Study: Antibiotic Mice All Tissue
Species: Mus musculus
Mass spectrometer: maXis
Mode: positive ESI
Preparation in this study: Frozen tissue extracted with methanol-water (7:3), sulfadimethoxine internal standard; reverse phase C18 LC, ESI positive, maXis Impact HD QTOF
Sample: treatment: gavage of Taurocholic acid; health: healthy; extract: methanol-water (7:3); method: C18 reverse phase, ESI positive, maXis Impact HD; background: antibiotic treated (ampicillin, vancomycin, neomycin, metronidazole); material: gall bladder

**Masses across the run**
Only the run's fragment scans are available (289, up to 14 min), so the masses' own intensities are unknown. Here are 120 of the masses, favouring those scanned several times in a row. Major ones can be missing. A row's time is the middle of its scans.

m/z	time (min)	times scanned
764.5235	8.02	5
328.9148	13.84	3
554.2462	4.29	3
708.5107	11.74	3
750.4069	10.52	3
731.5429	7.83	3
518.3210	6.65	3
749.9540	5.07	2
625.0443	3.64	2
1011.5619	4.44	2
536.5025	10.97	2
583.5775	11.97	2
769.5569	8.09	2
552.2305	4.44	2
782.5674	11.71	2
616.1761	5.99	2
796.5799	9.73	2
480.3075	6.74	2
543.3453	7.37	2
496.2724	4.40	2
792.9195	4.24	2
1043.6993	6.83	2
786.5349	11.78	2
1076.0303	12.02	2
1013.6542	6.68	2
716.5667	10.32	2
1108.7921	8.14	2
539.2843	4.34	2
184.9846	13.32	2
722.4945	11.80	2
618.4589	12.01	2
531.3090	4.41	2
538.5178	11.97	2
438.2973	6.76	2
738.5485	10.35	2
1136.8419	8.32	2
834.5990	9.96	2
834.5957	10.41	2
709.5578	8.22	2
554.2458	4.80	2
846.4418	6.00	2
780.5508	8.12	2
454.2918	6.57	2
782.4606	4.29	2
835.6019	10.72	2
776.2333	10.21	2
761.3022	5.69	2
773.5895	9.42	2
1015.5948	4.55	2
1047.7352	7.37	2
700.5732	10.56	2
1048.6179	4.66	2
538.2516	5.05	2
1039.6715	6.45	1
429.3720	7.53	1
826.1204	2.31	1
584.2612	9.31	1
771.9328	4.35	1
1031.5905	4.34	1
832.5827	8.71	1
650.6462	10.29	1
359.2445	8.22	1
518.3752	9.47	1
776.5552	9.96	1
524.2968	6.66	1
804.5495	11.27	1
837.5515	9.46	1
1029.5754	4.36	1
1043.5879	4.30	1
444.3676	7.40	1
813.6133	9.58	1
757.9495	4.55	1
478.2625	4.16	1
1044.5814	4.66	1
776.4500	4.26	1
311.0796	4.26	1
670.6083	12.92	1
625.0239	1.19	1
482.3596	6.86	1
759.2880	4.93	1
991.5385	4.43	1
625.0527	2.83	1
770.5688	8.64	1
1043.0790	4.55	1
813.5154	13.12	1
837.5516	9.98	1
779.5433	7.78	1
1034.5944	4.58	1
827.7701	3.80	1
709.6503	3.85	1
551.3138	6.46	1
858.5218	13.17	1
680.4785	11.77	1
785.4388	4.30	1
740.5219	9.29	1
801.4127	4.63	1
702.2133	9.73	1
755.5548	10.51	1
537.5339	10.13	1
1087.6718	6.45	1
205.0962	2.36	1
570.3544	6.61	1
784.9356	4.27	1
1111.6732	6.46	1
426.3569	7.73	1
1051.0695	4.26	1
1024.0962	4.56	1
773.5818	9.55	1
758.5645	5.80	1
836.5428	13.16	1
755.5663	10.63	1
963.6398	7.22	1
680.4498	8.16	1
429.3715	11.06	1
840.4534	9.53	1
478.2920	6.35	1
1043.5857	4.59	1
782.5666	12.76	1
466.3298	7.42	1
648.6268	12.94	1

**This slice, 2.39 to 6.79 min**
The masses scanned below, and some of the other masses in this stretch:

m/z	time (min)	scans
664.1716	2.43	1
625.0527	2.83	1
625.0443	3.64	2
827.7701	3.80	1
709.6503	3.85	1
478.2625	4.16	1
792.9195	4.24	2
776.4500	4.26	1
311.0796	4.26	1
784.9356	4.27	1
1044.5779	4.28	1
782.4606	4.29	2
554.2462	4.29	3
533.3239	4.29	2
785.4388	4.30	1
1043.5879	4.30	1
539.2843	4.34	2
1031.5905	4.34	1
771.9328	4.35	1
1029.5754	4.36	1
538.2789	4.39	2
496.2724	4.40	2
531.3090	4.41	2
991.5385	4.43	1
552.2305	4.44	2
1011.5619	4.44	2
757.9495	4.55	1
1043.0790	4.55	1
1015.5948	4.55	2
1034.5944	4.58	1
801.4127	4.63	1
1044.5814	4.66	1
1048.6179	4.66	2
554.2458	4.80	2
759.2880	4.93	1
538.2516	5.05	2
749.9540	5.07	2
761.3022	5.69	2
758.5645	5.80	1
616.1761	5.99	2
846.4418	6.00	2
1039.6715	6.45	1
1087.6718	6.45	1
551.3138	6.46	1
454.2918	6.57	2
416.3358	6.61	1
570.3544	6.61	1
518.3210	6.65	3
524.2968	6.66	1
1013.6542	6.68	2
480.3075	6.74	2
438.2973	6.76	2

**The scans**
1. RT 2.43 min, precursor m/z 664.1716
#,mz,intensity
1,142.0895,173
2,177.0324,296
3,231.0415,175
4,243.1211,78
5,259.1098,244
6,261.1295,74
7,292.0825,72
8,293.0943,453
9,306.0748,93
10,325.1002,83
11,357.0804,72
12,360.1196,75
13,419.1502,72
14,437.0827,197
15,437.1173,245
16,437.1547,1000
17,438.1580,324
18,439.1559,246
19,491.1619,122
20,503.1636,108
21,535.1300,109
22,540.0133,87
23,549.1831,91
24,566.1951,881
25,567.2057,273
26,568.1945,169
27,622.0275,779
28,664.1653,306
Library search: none. No formula scored well. Precursor loses H3PO4 to 566.1951, C5H7NO3 to 535.1300.

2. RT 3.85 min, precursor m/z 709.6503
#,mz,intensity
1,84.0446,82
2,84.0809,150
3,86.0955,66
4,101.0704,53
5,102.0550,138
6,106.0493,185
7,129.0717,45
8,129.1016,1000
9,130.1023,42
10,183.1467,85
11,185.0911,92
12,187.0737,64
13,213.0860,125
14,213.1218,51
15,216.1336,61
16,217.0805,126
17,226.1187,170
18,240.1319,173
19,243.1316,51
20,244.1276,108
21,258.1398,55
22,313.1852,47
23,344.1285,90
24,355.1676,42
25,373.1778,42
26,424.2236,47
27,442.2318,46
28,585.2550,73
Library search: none. No formula scored well. Fragments with one fitting formula: 106.0493 C3H8NO3+, 102.0550 C4H8NO2+, 101.0704 C4H9N2O+, 86.0955 C5H12N+, 84.0809 C5H10N+, 84.0446 C4H6NO+. Often a marker: 84.0809 (lysine or pipecolate immonium); isomers are possible.

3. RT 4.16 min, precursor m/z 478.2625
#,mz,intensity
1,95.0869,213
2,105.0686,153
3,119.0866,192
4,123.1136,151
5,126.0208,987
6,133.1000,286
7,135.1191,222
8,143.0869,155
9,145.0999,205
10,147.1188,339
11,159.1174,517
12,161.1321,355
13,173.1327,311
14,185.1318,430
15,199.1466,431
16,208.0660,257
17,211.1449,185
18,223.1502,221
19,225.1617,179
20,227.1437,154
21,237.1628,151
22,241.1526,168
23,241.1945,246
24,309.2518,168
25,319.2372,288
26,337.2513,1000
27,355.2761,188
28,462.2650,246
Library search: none. No formula scored well. Fragments with one fitting formula: 173.1327 C13H17+, 161.1321 C12H17+, 145.0999 C11H13+, 133.1000 C10H13+.

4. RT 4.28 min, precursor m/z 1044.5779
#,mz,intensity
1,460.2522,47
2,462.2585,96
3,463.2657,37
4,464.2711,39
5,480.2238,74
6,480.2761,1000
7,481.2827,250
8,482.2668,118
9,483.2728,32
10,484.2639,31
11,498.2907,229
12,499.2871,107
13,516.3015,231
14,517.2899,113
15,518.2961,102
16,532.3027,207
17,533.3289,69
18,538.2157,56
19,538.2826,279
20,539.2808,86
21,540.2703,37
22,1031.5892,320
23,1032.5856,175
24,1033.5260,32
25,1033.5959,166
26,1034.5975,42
Tentative composition C52H90N3O14S2+. This ion alone may not settle the call.

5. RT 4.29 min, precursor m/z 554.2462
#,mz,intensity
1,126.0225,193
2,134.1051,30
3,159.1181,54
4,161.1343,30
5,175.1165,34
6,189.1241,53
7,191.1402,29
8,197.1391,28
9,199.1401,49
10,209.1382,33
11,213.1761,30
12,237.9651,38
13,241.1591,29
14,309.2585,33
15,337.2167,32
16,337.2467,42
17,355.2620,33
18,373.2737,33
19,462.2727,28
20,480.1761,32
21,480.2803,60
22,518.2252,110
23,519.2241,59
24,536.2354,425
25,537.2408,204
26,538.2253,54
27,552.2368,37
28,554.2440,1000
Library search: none. Candidate ion formulas, none certain: C27H35F3N3O6+ 0.11. Precursor loses H2O to 536.2354, 2 H2O to 518.2252.

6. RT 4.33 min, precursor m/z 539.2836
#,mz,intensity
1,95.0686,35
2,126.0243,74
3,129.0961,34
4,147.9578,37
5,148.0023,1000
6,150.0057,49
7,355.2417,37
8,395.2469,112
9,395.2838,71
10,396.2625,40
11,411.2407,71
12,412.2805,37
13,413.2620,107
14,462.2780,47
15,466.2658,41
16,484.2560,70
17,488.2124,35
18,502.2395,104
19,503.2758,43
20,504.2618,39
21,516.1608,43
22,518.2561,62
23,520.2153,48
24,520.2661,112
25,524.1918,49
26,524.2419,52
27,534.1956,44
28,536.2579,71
Tentative composition C26H45NNaO7S+. What was isolated is the M+1 isotope of that ion.

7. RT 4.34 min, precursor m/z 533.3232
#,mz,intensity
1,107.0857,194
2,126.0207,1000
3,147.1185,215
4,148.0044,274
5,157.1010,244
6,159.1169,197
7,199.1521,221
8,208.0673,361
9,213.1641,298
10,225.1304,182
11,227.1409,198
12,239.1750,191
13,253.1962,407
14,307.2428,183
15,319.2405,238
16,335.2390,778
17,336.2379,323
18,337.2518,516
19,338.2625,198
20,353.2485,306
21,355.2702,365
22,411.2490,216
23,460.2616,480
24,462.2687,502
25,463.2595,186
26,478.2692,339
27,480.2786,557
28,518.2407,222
Ion C26H49N2O7S+, likely [M+NH4]+ of C26H45NO7S; structure open.
Fragment ions:
- 107.0857 = C8H11+
- 147.1185 = C8H19S+
- 157.1010 = C12H13+
- 159.1169 = C12H15+
- 213.1641 = C16H21+
- 225.1304 = C13H21OS+
- 227.1409 = C16H19O+
- 239.1750 = C13H23N2O2+
- 253.1962 = C16H29S+
- 307.2428 = C20H35S+
- 336.2379 = C16H34NO6+
- 353.2485 = C21H37O2S+
- 463.2595 = C25H39N2O4S+
- 480.2786 = C26H42NO5S+ (loss of 2 H2O + NH3)
Candidates for C26H45NO7S [M+NH4]+, with the chance of each:
- CC(CCC(=O)NCCS(=O)(=O)O)C1CCC2C3(O)CCC4CC(O)CCC4(C)C3CC(O)C12C, p=0.10
- taurohyocholic acid, CC(CCC(=O)NCCS(=O)(=O)O)C1CCC2C3C(O)C(O)C4CC(O)CCC4(C)C3CCC12C, p=0.06
- CC(CCC(=O)NCCS(=O)(=O)O)C1CCC2(O)C3C(O)CC4CC(O)CCC4(C)C3CCC12C, p=0.04
- CC(CCC(=O)NCCS(=O)(=O)O)C1C(O)CC2C3C(O)CC4CC(O)CCC4(C)C3CCC21C, p=0.04
- something else, p=0.76

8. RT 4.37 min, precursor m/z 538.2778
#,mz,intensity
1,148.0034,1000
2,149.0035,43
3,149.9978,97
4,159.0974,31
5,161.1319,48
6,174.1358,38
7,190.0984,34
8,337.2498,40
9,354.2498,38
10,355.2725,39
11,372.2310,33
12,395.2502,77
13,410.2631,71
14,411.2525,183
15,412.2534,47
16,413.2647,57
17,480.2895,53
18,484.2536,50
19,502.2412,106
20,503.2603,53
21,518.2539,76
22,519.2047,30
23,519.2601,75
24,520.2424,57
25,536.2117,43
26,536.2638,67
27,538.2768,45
Tentative composition C26H45NNaO7S+. Class: Steroids and steroid derivatives.
Fragment ions:
- 148.0034 = C2H7NNaO3S+
- 149.0035 = C6H6NaOS+
- 149.9978 = C5H5NNaOS+
- 161.1319 = C12H17+
- 480.2895 = C24H43NNaO7+ (loss of C2H2S)
- 538.2768 = C26H45NNaO7S+ precursor

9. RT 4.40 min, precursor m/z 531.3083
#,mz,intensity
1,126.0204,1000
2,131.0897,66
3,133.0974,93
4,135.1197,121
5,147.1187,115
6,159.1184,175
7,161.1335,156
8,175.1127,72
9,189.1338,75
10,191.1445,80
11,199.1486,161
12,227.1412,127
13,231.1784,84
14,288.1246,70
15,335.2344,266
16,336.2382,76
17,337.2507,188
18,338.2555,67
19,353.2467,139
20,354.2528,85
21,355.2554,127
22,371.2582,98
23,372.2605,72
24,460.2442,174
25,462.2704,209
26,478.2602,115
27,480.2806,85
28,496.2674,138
Tentative composition C26H47N2O7S+.
Fragment ions:
- 133.0974 = C5H13N2O2+
- 147.1187 = C8H19S+
- 159.1184 = C9H19S+
- 191.1445 = C10H23OS+
- 199.1486 = C15H19+
- 227.1412 = C16H19O+
- 288.1246 = C13H22NO4S+
- 355.2554 = C19H35N2O4+
- 460.2442 = C23H40O7S+•
- 478.2602 = C26H40NO5S+ (loss of 2 H2O + NH3)
- 496.2674 = C26H42NO6S+ (loss of H2O + NH3)
Candidates for C26H43NO7S [M+NH4]+, with the chance of each:
- CC(CCC(=O)NCCS(=O)(=O)O)C1CCC2C3C(=O)C(O)C4CC(O)CCC4(C)C3CCC12C (in silico), p=0.14
- something else, p=0.86

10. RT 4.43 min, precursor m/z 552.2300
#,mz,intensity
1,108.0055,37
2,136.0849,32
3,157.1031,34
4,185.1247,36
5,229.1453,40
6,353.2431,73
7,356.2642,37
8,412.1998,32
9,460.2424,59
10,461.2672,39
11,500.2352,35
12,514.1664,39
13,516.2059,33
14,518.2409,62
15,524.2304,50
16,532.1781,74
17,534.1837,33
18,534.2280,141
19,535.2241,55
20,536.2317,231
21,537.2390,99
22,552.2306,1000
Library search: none. No formula scored well. Precursor loses CO to 524.2304, H2S to 518.2409, 2 H2O to 516.2059.

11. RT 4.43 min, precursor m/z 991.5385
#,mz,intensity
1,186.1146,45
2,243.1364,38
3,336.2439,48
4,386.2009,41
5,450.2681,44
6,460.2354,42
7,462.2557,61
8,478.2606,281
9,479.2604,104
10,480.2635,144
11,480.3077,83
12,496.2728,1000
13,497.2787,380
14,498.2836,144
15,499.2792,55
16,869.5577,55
Tentative composition C52H83N2O12S2+. This ion alone may not settle the call.
Fragment ions:
- 480.3077 = C30H42NO4+
- 869.5577 = C51H81O9S+

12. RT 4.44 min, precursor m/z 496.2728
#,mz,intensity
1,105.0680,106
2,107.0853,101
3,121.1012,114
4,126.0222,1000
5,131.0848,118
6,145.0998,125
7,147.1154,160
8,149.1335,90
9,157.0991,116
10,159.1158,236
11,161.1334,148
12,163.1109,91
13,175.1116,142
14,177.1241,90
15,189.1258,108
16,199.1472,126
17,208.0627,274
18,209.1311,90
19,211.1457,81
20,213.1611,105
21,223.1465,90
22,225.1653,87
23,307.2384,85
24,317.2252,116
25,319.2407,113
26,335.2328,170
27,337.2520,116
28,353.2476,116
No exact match. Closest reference: (((3a,4b,7a)-3,4,7-trihydroxy-24-oxocholan-24-yl)amino)ethanesulfonic acid, CC(CCC(=O)NCCS(=O)(=O)O)C1CCC2C3C(O)CC4C(O)C(O)CCC4(C)C3CCC12C ([M+H-2H2O]+ 480.2778), shifted by +15.9949 (+O). That gives C26H42NO6S+. Treat the relationship as a lead only.
Fragment ions:
- 107.0853 = C8H11+
- 121.1012 = C9H13+
- 126.0222 = C2H8NO3S+
- 131.0848 = C10H11+
- 145.0998 = C11H13+
- 147.1154 = C11H15+
- 159.1158 = C12H15+
- 163.1109 = C11H15O+
- 175.1116 = C12H15O+
- 189.1258 = C13H17O+
- 199.1472 = C15H19+
- 208.0627 = C7H14NO4S+
- 209.1311 = C16H17+
- 211.1457 = C16H19+
- 223.1465 = C17H19+
- 225.1653 = C14H25S+
- 319.2407 = C24H31+

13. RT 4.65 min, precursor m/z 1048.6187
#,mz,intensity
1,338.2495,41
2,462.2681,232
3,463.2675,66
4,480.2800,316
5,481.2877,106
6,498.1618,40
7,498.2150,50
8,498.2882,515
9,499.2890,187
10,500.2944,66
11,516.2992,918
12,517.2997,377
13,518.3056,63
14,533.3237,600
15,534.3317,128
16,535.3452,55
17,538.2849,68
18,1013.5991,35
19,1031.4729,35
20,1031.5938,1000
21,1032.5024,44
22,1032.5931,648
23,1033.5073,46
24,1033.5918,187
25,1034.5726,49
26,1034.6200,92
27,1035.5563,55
Composition C52H94N3O14S2+; not identified further. This ion alone may not settle the call.
Fragment ions:
- 338.2495 = C20H36NOS+
- 1032.5931 = C52H92N2O14S2+•
- 1033.5918 = C51H91N3O14S2+•

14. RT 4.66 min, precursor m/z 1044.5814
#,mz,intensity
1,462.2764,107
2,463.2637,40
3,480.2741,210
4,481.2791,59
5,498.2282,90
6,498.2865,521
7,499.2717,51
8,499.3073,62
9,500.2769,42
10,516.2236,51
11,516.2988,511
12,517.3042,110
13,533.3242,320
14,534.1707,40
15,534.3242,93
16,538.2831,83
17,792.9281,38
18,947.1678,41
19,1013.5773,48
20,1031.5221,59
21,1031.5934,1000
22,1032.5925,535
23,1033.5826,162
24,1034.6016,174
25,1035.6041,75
Tentative composition C52H90N3O14S2+. This ion alone may not settle the call.

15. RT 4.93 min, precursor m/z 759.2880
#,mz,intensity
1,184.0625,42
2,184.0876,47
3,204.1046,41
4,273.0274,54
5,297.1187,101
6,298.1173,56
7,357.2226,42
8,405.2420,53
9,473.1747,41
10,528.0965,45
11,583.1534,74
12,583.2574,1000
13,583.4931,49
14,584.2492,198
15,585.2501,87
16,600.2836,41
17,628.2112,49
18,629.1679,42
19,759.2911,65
Composition C39H43N4O12+; not identified further. A better scan would help confirm this.

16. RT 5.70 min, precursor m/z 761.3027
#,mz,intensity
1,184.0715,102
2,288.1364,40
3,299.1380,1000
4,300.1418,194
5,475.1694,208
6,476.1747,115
Tentatively Bilirubin glucuronide, C=CC1=C(C)C(=Cc2[nH]c(Cc3[nH]c(C=C4NC(=O)C(C)=C4C=C)c(C)c3CCC(=O)O)c(CCC(=O)OC3OC(C(=O)O)C(O)C(O)C3O)c2C)NC1=O or a related isomer (C39H44N4O12, [M+H]+). Class: Tetrapyrroles and derivatives.
Fragment ions:
- 288.1364 = C20H18NO+
- 299.1380 = C17H19N2O3+
- 475.1694 = C23H27N2O9+
- 476.1747 = C20H30NO12+
Candidates for C39H44N4O12 [M+H]+, with the chance of each:
- Bilirubin glucuronide, C=CC1=C(C)C(=Cc2[nH]c(Cc3[nH]c(C=C4NC(=O)C(C)=C4C=C)c(C)c3CCC(=O)O)c(CCC(=O)OC3OC(C(=O)O)C(O)C(O)C3O)c2C)NC1=O, p=0.23
- mono(glucosyluronic acid)bilirubin, C=CC1=C(C)C(=Cc2[nH]c(Cc3[nH]c(C=C4NC(=O)C(C)=C4C=C)c(C)c3CCC(=O)OC3OC(C(=O)O)C(O)C(O)C3O)c(CCC(=O)O)c2C)NC1=O, p=0.21
- C=CC1=C(C)C(=Cc2[nH]c(Cc3[nH]c(C=C4NC(=O)C(C)=C4C=C)c(C)c3CCC(=O)O)c(CCC(=O)OC3C(O)C(O)OC(C(=O)O)C3O)c2C)NC1=O, p=0.03
- C=CC1=C(C)C(=Cc2[nH]c(Cc3[nH]c(C=C4NC(=O)C(C)=C4C=C)c(C)c3CCC(=O)O)c(CCC(=O)OC3C(O)OC(C(=O)O)C(O)C3O)c2C)NC1=O, p=0.03
- something else, p=0.50

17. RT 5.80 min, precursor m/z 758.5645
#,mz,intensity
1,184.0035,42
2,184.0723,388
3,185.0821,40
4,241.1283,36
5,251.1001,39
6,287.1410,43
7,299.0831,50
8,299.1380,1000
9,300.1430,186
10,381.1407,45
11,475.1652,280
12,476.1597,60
Ion C42H81NO8P+, likely [M+H]+ of C42H80NO8P; structure open. Class: Glycerophospholipids.
Fragment ions:
- 299.1380 = C15H24O4P+

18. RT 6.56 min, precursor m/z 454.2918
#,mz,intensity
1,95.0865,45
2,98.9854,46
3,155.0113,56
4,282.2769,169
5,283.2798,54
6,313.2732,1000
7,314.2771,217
LPE 16:0, C21H44NO7P, [M+H]+; lysophosphatidylethanolamine by its class-specific fragments.
Fragment ions:
- 282.2769 = C18H36NO+
- 313.2732 = C19H37O3+

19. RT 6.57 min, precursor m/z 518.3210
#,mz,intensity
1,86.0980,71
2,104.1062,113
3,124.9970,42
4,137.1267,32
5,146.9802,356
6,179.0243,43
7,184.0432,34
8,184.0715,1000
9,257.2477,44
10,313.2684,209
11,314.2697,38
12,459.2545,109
Composition C24H50NNaO7P+; not identified further.
Fragment ions:
- 104.1062 = C5H14NO+
- 146.9802 = C2H5NaO4P+
- 257.2477 = C16H33O2+

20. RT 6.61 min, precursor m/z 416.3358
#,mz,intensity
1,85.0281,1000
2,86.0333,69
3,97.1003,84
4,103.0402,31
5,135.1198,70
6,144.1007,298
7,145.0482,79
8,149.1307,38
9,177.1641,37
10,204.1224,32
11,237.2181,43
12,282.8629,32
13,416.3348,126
Level 3: CAR 16:0;O | C23H45NO5 | [M+H]+.
Fragment ions:
- 85.0281 = C4H5O2+
- 97.1003 = C7H13+
- 144.1007 = C7H14NO2+
- 145.0482 = C6H9O4+
- 416.3348 = C23H46NO5+ precursor

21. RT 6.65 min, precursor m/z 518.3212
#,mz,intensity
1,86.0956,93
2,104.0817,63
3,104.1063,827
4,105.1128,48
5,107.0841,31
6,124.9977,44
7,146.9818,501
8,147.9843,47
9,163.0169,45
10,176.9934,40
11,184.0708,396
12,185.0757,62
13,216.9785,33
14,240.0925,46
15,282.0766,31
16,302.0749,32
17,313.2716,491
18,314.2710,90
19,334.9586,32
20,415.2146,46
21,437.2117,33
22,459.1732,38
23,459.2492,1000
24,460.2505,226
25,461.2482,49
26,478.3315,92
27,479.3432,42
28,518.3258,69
Level 3: C24H50NO7P | [M+Na]+ | LPC 16:0 or isomer.
Fragment ions:
- 86.0956 = C5H12N+
- 104.1063 = C5H14NO+
- 107.0841 = C8H11+
- 146.9818 = C2H5NaO4P+
- 313.2716 = C19H37O3+
- 459.2492 = C21H41NaO7P+ (loss of C3H9N)

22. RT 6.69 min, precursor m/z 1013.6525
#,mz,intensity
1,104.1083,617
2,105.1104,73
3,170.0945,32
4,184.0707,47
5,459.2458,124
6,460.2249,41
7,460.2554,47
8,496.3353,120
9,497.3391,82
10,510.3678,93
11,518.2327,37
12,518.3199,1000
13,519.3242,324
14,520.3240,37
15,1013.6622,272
Appears at about the same time as scan 21, and the two masses fit one molecule, C24H50NO7P, as [M+Na]+ there and [2M+Na]+ here. The ion is then C48H100N2NaO14P2+.

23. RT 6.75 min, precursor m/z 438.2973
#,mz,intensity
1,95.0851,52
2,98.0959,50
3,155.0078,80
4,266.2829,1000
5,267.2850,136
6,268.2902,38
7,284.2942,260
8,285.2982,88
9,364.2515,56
Ion C21H45NO6P+, likely [M+H]+ of C21H44NO6P; structure open.
Fragment ions:
- 95.0851 = C7H11+
- 98.0959 = C6H12N+
- 266.2829 = C18H36N+
- 284.2942 = C18H38NO+

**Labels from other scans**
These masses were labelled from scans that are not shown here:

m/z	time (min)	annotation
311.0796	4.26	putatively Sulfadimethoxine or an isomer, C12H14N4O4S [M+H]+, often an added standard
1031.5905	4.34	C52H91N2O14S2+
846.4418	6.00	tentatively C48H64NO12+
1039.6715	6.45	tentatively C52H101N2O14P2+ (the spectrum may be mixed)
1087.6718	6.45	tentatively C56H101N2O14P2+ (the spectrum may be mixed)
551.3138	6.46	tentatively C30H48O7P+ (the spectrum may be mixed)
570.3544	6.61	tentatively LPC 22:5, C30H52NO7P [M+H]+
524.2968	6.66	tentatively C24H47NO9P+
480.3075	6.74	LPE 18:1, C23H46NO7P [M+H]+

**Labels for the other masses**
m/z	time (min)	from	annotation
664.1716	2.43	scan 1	not assigned
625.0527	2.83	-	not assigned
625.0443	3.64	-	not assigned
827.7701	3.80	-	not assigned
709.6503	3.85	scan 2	not assigned
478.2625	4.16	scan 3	not assigned
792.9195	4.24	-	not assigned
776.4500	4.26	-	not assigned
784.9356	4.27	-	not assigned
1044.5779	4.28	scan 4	tentatively C52H90N3O14S2+
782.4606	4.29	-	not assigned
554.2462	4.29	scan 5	not assigned
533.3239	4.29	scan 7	probably C26H45NO7S [M+NH4]+
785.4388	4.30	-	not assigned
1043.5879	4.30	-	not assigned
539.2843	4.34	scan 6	perhaps an isotope peak of C26H45NNaO7S+
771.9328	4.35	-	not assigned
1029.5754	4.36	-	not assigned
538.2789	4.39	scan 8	tentatively C26H45NNaO7S+
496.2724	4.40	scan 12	C26H42NO6S+
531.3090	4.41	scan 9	tentatively C26H47N2O7S+
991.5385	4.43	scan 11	tentatively C52H83N2O12S2+
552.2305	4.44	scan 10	not assigned
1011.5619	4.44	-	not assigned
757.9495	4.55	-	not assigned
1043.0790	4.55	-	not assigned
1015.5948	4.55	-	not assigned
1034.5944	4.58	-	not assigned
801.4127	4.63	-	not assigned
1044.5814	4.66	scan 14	tentatively C52H90N3O14S2+
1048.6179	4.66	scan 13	probably C52H94N3O14S2+
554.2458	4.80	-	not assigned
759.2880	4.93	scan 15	probably C39H43N4O12+
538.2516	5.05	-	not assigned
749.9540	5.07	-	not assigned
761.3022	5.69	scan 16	tentatively Bilirubin glucuronide or an isomer, C39H44N4O12 [M+H]+
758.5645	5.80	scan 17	probably C42H80NO8P [M+H]+
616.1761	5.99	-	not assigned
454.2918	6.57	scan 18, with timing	LPE 16:0, C21H44NO7P [M+H]+, though it may just be [M+K]+ of the molecule that gives 416.3358 (CAR 16:0;O)
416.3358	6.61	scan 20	CAR 16:0;O, C23H45NO5 [M+H]+
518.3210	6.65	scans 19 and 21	tentatively LPC 16:0 or an isomer, C24H50NO7P [M+Na]+
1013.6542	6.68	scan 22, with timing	probably [2M+Na]+ of the molecule that gives 518.3210 (tentatively LPC 16:0 or an isomer)
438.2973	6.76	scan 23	probably C21H44NO6P [M+H]+

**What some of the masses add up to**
- At 6.65 min, 2 masses probably come from one molecule, tentatively LPC 16:0 or an isomer (C24H50NO7P): 518.3210 [M+Na]+ and 1013.6542 [2M+Na]+.